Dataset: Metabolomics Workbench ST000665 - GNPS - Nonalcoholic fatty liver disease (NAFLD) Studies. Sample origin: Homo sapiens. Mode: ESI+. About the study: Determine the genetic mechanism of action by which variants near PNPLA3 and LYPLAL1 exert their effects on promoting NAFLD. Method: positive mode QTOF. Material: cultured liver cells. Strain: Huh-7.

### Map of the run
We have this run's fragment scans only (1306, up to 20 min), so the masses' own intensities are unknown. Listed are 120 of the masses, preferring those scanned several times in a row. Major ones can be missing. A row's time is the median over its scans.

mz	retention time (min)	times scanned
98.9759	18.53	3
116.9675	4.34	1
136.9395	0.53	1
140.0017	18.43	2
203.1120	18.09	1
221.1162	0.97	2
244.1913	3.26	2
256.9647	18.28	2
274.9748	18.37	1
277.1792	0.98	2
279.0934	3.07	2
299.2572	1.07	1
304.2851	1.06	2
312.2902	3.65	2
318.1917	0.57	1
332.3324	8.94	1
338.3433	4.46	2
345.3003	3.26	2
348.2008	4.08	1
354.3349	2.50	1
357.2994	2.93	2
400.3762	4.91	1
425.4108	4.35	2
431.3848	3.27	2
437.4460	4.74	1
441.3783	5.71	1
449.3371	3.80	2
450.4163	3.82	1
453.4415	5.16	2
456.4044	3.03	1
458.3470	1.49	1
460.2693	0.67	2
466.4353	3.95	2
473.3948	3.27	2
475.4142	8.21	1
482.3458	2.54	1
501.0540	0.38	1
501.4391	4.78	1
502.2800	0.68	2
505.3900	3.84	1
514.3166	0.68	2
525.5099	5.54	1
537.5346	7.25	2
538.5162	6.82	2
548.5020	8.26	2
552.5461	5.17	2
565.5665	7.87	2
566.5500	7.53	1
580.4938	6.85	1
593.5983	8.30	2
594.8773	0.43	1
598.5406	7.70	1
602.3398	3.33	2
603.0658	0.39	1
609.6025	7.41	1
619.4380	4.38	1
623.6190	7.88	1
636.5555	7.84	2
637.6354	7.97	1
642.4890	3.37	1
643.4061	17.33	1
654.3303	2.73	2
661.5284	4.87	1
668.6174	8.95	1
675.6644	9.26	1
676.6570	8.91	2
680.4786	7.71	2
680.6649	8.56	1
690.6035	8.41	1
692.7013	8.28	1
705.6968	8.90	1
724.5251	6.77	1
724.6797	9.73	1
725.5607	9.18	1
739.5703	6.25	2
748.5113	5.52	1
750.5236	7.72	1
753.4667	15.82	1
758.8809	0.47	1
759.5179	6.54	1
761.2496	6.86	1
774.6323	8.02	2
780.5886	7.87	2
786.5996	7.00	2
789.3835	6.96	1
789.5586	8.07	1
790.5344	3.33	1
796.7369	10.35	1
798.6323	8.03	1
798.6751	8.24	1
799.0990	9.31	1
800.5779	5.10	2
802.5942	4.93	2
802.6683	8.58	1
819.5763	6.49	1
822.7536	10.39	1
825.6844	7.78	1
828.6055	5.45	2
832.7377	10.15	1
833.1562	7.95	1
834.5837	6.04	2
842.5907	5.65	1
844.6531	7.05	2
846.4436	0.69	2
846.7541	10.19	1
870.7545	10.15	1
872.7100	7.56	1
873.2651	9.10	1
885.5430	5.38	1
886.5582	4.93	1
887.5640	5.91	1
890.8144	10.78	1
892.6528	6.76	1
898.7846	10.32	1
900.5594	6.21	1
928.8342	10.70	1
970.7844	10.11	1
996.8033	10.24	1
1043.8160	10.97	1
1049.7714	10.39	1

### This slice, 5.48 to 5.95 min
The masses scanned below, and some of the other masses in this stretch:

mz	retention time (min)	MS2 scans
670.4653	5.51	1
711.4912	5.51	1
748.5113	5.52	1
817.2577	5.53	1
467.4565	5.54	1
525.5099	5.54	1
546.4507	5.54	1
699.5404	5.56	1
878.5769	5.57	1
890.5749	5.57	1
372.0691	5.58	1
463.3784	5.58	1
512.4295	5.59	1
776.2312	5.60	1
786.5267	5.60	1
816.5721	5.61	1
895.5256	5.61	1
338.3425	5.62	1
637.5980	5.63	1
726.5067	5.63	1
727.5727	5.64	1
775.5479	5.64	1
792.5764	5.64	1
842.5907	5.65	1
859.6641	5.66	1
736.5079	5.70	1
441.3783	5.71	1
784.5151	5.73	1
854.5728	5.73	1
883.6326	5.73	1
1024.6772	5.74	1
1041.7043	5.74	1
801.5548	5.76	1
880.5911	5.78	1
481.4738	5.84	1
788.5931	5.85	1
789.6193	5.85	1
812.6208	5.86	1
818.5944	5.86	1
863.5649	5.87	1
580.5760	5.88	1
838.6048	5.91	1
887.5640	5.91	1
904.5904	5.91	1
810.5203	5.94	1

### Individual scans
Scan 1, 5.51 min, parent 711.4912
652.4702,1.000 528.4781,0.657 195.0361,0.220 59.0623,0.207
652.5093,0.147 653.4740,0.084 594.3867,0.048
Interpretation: Tentative composition C42H67N2O7+. Another ion of the same compound would help confirm this.
Annotated peaks: 652.4702 C41H64O6+• | 528.4781 C35H62NO2+ (C7H5NO5 lost)

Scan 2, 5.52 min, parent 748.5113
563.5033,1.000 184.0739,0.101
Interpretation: Likely formula C39H74NO10P ([M+H]+, ion C39H75NO10P+).
Annotated peaks: 563.5033 C36H67O4+ (C3H8NO6P lost) | 184.0739 C5H15NO4P+

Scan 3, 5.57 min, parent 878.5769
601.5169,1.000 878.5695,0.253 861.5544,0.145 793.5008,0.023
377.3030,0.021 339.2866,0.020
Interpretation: Level 3: PI 36:3 | C45H81O13P | [M+NH4]+.
Annotated peaks: 878.5695 C45H85NO13P+ (precursor) | 861.5544 C45H82O13P+ (NH3 lost) | 601.5169 C39H69O4+

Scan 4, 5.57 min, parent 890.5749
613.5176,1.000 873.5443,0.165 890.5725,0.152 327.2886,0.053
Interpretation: Likely formula C46H81O13P ([M+NH4]+, ion C46H85NO13P+). Likely class: Glycerophospholipids.
Annotated peaks: 890.5725 C46H85NO13P+ (precursor) | 873.5443 C46H82O13P+ (NH3 lost) | 613.5176 C40H69O4+ | 327.2886 C20H39O3+

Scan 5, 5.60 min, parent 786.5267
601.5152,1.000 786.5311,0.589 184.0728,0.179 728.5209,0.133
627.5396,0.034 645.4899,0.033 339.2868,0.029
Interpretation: [M+H]+ of PS 36:3, C42H76NO10P (rule-based lipid annotation).
Annotated peaks: 786.5311 C42H77NO10P+ (precursor) | 728.5209 C40H75NO8P+ (C2H2O2 lost)

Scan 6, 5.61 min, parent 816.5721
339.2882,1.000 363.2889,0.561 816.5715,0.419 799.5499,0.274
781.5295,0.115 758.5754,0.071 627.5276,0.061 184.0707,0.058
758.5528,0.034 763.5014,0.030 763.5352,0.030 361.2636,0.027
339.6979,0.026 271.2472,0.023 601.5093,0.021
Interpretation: Likely formula C44H79O10P ([M+NH4]+, ion C44H83NO10P+).
Annotated peaks: 816.5715 C44H83NO10P+ (precursor) | 799.5499 C44H80O10P+ (NH3 lost) | 363.2889 C23H39O3+ | 339.2882 C21H39O3+

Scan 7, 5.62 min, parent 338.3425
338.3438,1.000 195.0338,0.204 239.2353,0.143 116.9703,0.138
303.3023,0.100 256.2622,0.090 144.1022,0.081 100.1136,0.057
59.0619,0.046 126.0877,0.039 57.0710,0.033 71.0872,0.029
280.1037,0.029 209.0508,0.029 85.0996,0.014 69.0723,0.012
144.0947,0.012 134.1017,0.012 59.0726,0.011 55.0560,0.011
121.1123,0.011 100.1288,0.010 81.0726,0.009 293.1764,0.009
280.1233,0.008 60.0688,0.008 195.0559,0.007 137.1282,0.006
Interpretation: Tentative composition C22H44NO+. The call may need more than this one scan.

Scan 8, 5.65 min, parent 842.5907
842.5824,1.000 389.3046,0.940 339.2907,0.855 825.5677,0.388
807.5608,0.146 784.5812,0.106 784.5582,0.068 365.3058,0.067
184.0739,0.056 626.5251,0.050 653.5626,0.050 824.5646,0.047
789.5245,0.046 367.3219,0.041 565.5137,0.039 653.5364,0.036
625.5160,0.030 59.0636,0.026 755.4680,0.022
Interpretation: Losses from the precursor: NH3 to 825.5677. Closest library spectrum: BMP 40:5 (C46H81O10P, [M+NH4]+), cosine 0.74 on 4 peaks; too weak to name it.

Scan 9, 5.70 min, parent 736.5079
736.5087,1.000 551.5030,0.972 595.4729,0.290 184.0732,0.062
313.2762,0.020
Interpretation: phosphatidylserine; PS 32:0; C38H74NO10P; [M+H]+.
Annotated peaks: 736.5087 C38H75NO10P+ (precursor) | 595.4729 C32H68O7P+ (C6H7NO3 lost) | 551.5030 C35H67O4+ (C3H8NO6P lost)

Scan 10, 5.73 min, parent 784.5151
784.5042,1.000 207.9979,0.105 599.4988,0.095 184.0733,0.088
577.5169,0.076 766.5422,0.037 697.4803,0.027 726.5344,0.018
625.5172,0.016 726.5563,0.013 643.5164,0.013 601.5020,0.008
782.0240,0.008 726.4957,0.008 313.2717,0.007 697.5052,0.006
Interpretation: Fragments are those of a phosphatidylserine. Mass fits PS 36:4, C42H74NO10P, as [M+H]+.
Annotated peaks: 697.4803 C39H70O8P+ (C3H5NO2 lost) | 625.5172 C41H69O4+ (CH6NO6P lost) | 577.5169 C37H69O4+

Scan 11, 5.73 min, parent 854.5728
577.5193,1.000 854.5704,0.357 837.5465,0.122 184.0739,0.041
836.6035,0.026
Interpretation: PI 34:1, C43H81O13P, [M+NH4]+; phosphatidylinositol by its class-specific fragments.
Annotated peaks: 854.5704 C43H85NO13P+ (precursor) | 837.5465 C43H82O13P+ (NH3 lost) | 577.5193 C37H69O4+

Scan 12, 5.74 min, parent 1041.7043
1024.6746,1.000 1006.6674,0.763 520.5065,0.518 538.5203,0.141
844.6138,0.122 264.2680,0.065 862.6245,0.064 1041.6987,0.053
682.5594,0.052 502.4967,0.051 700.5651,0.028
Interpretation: Likely formula C52H97NO18 ([M+NH4]+, ion C52H101N2O18+). Likely class: Sphingolipids.
Annotated peaks: 1041.6987 C52H101N2O18+ (precursor) | 1024.6746 C52H98NO18+ (NH3 lost) | 1006.6674 C52H96NO17+ (H2O + NH3 lost) | 862.6245 C46H88NO13+ (C6H13NO5 lost) | 844.6138 C46H86NO12+ (C6H15NO6 lost) | 682.5594 C40H76NO7+ | 502.4967 C34H64NO+ | 264.2680 C18H34N+

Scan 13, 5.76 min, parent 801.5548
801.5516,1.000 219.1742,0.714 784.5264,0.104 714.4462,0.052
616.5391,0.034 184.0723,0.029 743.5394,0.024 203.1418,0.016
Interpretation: Tentatively Irganox 3114, CC(C)(C)c1cc(Cn2c(=O)n(Cc3cc(C(C)(C)C)c(O)c(C(C)(C)C)c3)c(=O)n(Cc3cc(C(C)(C)C)c(O)c(C(C)(C)C)c3)c2=O)cc(C(C)(C)C)c1O (C48H69N3O6, [M+NH4]+).
Candidates for C48H69N3O6 [M+NH4]+, with the chance of each: Irganox 3114, CC(C)(C)c1cc(Cn2c(=O)n(Cc3cc(C(C)(C)C)c(O)c(C(C)(C)C)c3)c(=O)n(Cc3cc(C(C)(C)C)c(O)c(C(C)(C)C)c3)c2=O)cc(C(C)(C)C)c1O, p=63% | other, p=37%
Annotated peaks: 801.5516 C48H73N4O6+ (precursor) | 784.5264 C48H70N3O6+ (NH3 lost) | 714.4462 C43H60N3O6+ (C5H13N lost) | 219.1742 C15H23O+

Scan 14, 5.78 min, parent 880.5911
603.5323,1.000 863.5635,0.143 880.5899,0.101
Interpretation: Lipid: PI 36:2 (C45H83O13P, [M+NH4]+).
Annotated peaks: 880.5899 C45H87NO13P+ (precursor) | 863.5635 C45H84O13P+ (NH3 lost) | 603.5323 C39H71O4+

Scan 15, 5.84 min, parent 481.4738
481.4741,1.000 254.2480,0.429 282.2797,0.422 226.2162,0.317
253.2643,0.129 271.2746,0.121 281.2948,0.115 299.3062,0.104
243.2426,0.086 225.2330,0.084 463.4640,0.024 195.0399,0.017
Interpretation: Likely formula C30H60N2O2 ([M+H]+, ion C30H61N2O2+).
Candidates for C30H60N2O2 [M+H]+, with the chance of each: CCCCCCCCCCCCCCCC(=O)NCCNC(=O)CCCCCCCCCCC (in silico), p=20% | N-[2-(tetradecanoylamino)ethyl]tetradecanamide, CCCCCCCCCCCCCC(=O)NCCNC(=O)CCCCCCCCCCCCC, p=9% | other, p=71%
Annotated peaks: 481.4741 C30H61N2O2+ (precursor) | 463.4640 C30H59N2O+ (H2O lost) | 299.3062 C18H39N2O+ (C12H22O lost) | 282.2797 C18H36NO+ (C12H25NO lost) | 281.2948 C18H37N2+ | 271.2746 C16H35N2O+ | 254.2480 C16H32NO+ | 253.2643 C16H33N2+ | 243.2426 C14H31N2O+ | 226.2162 C14H28NO+ | 225.2330 C14H29N2+

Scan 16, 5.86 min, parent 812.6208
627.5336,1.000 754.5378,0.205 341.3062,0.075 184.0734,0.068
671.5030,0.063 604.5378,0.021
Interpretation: Tentatively the lipid PC 38:3 (C46H86NO8P, [M+H]+).
Annotated peaks: 754.5378 C42H77NO8P+ (C4H10 lost) | 671.5030 C38H72O7P+ (C8H15NO lost) | 627.5336 C41H71O4+ | 341.3062 C21H41O3+ | 184.0734 C5H15NO4P+

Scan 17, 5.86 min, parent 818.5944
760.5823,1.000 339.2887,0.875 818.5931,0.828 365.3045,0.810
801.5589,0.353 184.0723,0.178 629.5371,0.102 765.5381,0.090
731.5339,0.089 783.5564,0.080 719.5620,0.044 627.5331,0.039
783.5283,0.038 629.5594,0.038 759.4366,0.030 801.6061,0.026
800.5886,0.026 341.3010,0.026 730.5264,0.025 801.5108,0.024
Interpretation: Tentative composition C44H85NO10P+.
Annotated peaks: 818.5931 C44H85NO10P+ (precursor) | 783.5564 C44H80O9P+ (H2O + NH3 lost) | 760.5823 C42H83NO8P+ (C2H2O2 lost) | 719.5620 C40H80O8P+ (C4H5NO2 lost) | 629.5371 C37H73O7+ (C7H12NO3P lost) | 365.3045 C23H41O3+ | 339.2887 C21H39O3+

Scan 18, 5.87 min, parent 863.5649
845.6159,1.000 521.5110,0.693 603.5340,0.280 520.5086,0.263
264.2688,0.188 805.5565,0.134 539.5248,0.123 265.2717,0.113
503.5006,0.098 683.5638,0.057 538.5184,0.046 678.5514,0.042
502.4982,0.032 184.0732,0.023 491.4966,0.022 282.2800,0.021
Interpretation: Appears at about the same time as scan 14, and together they fit one molecule, C45H83O13P, as [M+NH4]+ there and [M+H]+ here. The ion is then C45H84O13P+.

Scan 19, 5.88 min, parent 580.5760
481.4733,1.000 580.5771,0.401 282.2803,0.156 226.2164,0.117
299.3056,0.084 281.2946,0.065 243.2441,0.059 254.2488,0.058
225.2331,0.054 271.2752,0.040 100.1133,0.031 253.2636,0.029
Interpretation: Formula candidates: C36H74N3O2+, score 0.41.

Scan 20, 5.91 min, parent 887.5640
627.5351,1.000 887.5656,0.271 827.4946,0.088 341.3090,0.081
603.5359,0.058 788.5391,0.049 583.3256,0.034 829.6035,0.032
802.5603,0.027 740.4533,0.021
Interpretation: Tentatively the lipid PI 38:4 (C47H83O13P, [M+H]+).
Annotated peaks: 887.5656 C47H84O13P+ (precursor) | 627.5351 C41H71O4+ | 603.5359 C39H71O4+

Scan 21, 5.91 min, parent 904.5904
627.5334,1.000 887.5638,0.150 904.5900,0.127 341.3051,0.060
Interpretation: Appears at about the same time as scan 20, and the two masses fit one molecule, C47H83O13P, as [M+H]+ there and [M+NH4]+ here. So this ion is probably C47H87NO13P+.
Annotated peaks: 904.5900 C47H87NO13P+ (precursor) | 887.5638 C47H84O13P+ (NH3 lost) | 627.5334 C41H71O4+ | 341.3051 C21H41O3+

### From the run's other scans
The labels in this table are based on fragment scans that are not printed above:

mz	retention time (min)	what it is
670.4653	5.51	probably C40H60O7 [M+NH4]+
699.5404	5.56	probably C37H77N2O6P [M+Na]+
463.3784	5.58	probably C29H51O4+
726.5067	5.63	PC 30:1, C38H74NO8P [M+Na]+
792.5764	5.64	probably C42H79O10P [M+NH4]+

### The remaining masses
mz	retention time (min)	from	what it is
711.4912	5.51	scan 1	tentatively C42H67N2O7+
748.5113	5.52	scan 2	probably C39H74NO10P [M+H]+
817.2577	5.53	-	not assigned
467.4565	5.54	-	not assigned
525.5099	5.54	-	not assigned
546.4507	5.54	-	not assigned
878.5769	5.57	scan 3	PI 36:3, C45H81O13P [M+NH4]+
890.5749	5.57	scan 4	probably C46H81O13P [M+NH4]+
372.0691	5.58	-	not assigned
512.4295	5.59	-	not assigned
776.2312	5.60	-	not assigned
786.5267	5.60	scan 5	PS 36:3, C42H76NO10P [M+H]+
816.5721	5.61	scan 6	probably C44H79O10P [M+NH4]+
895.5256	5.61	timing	probably [M+Na]+ of the molecule that gives 890.5749 (C46H81O13P)
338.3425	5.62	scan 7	tentatively C22H44NO+
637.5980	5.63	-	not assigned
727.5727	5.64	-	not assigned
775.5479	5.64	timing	probably [M+H]+ of the molecule that gives 792.5764 (C42H79O10P)
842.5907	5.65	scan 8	not assigned
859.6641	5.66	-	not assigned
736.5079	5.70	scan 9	PS 32:0, C38H74NO10P [M+H]+
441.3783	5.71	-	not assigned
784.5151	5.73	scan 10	PS 36:4, C42H74NO10P [M+H]+
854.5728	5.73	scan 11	PI 34:1, C43H81O13P [M+NH4]+
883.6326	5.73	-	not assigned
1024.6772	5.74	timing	probably [M+H]+ of the molecule that gives 1041.7043 (C52H97NO18)
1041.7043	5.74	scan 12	probably C52H97NO18 [M+NH4]+
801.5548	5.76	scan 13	tentatively Irganox 3114, C48H69N3O6 [M+NH4]+, usually a lab contaminant
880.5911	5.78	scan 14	PI 36:2, C45H83O13P [M+NH4]+
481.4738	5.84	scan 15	probably C30H60N2O2 [M+H]+
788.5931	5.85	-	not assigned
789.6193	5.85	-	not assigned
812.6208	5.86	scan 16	tentatively PC 38:3, C46H86NO8P [M+H]+
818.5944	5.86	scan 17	tentatively C44H85NO10P+
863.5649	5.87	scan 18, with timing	probably [M+H]+ of the molecule that gives 880.5911 (PI 36:2)
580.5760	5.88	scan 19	not assigned
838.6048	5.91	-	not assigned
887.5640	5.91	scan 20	tentatively PI 38:4, C47H83O13P [M+H]+
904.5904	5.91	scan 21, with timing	probably [M+NH4]+ of the molecule that gives 887.5640 (tentatively PI 38:4)
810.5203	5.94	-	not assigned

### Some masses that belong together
- At 5.57 min, 2 masses probably come from one molecule, C46H81O13P: 890.5749 [M+NH4]+ and 895.5256 [M+Na]+.
- At 5.64 min, 2 masses probably come from one molecule, C42H79O10P: 792.5764 [M+NH4]+ and 775.5479 [M+H]+.
- At 5.74 min, 2 masses probably come from one molecule, C52H97NO18: 1041.7043 [M+NH4]+ and 1024.6772 [M+H]+.
- At 5.78 min, 2 masses probably come from one molecule, PI 36:2 (C45H83O13P): 880.5911 [M+NH4]+ and 863.5649 [M+H]+.
- At 5.91 min, 2 masses probably come from one molecule, tentatively PI 38:4 (C47H83O13P): 887.5640 [M+H]+ and 904.5904 [M+NH4]+.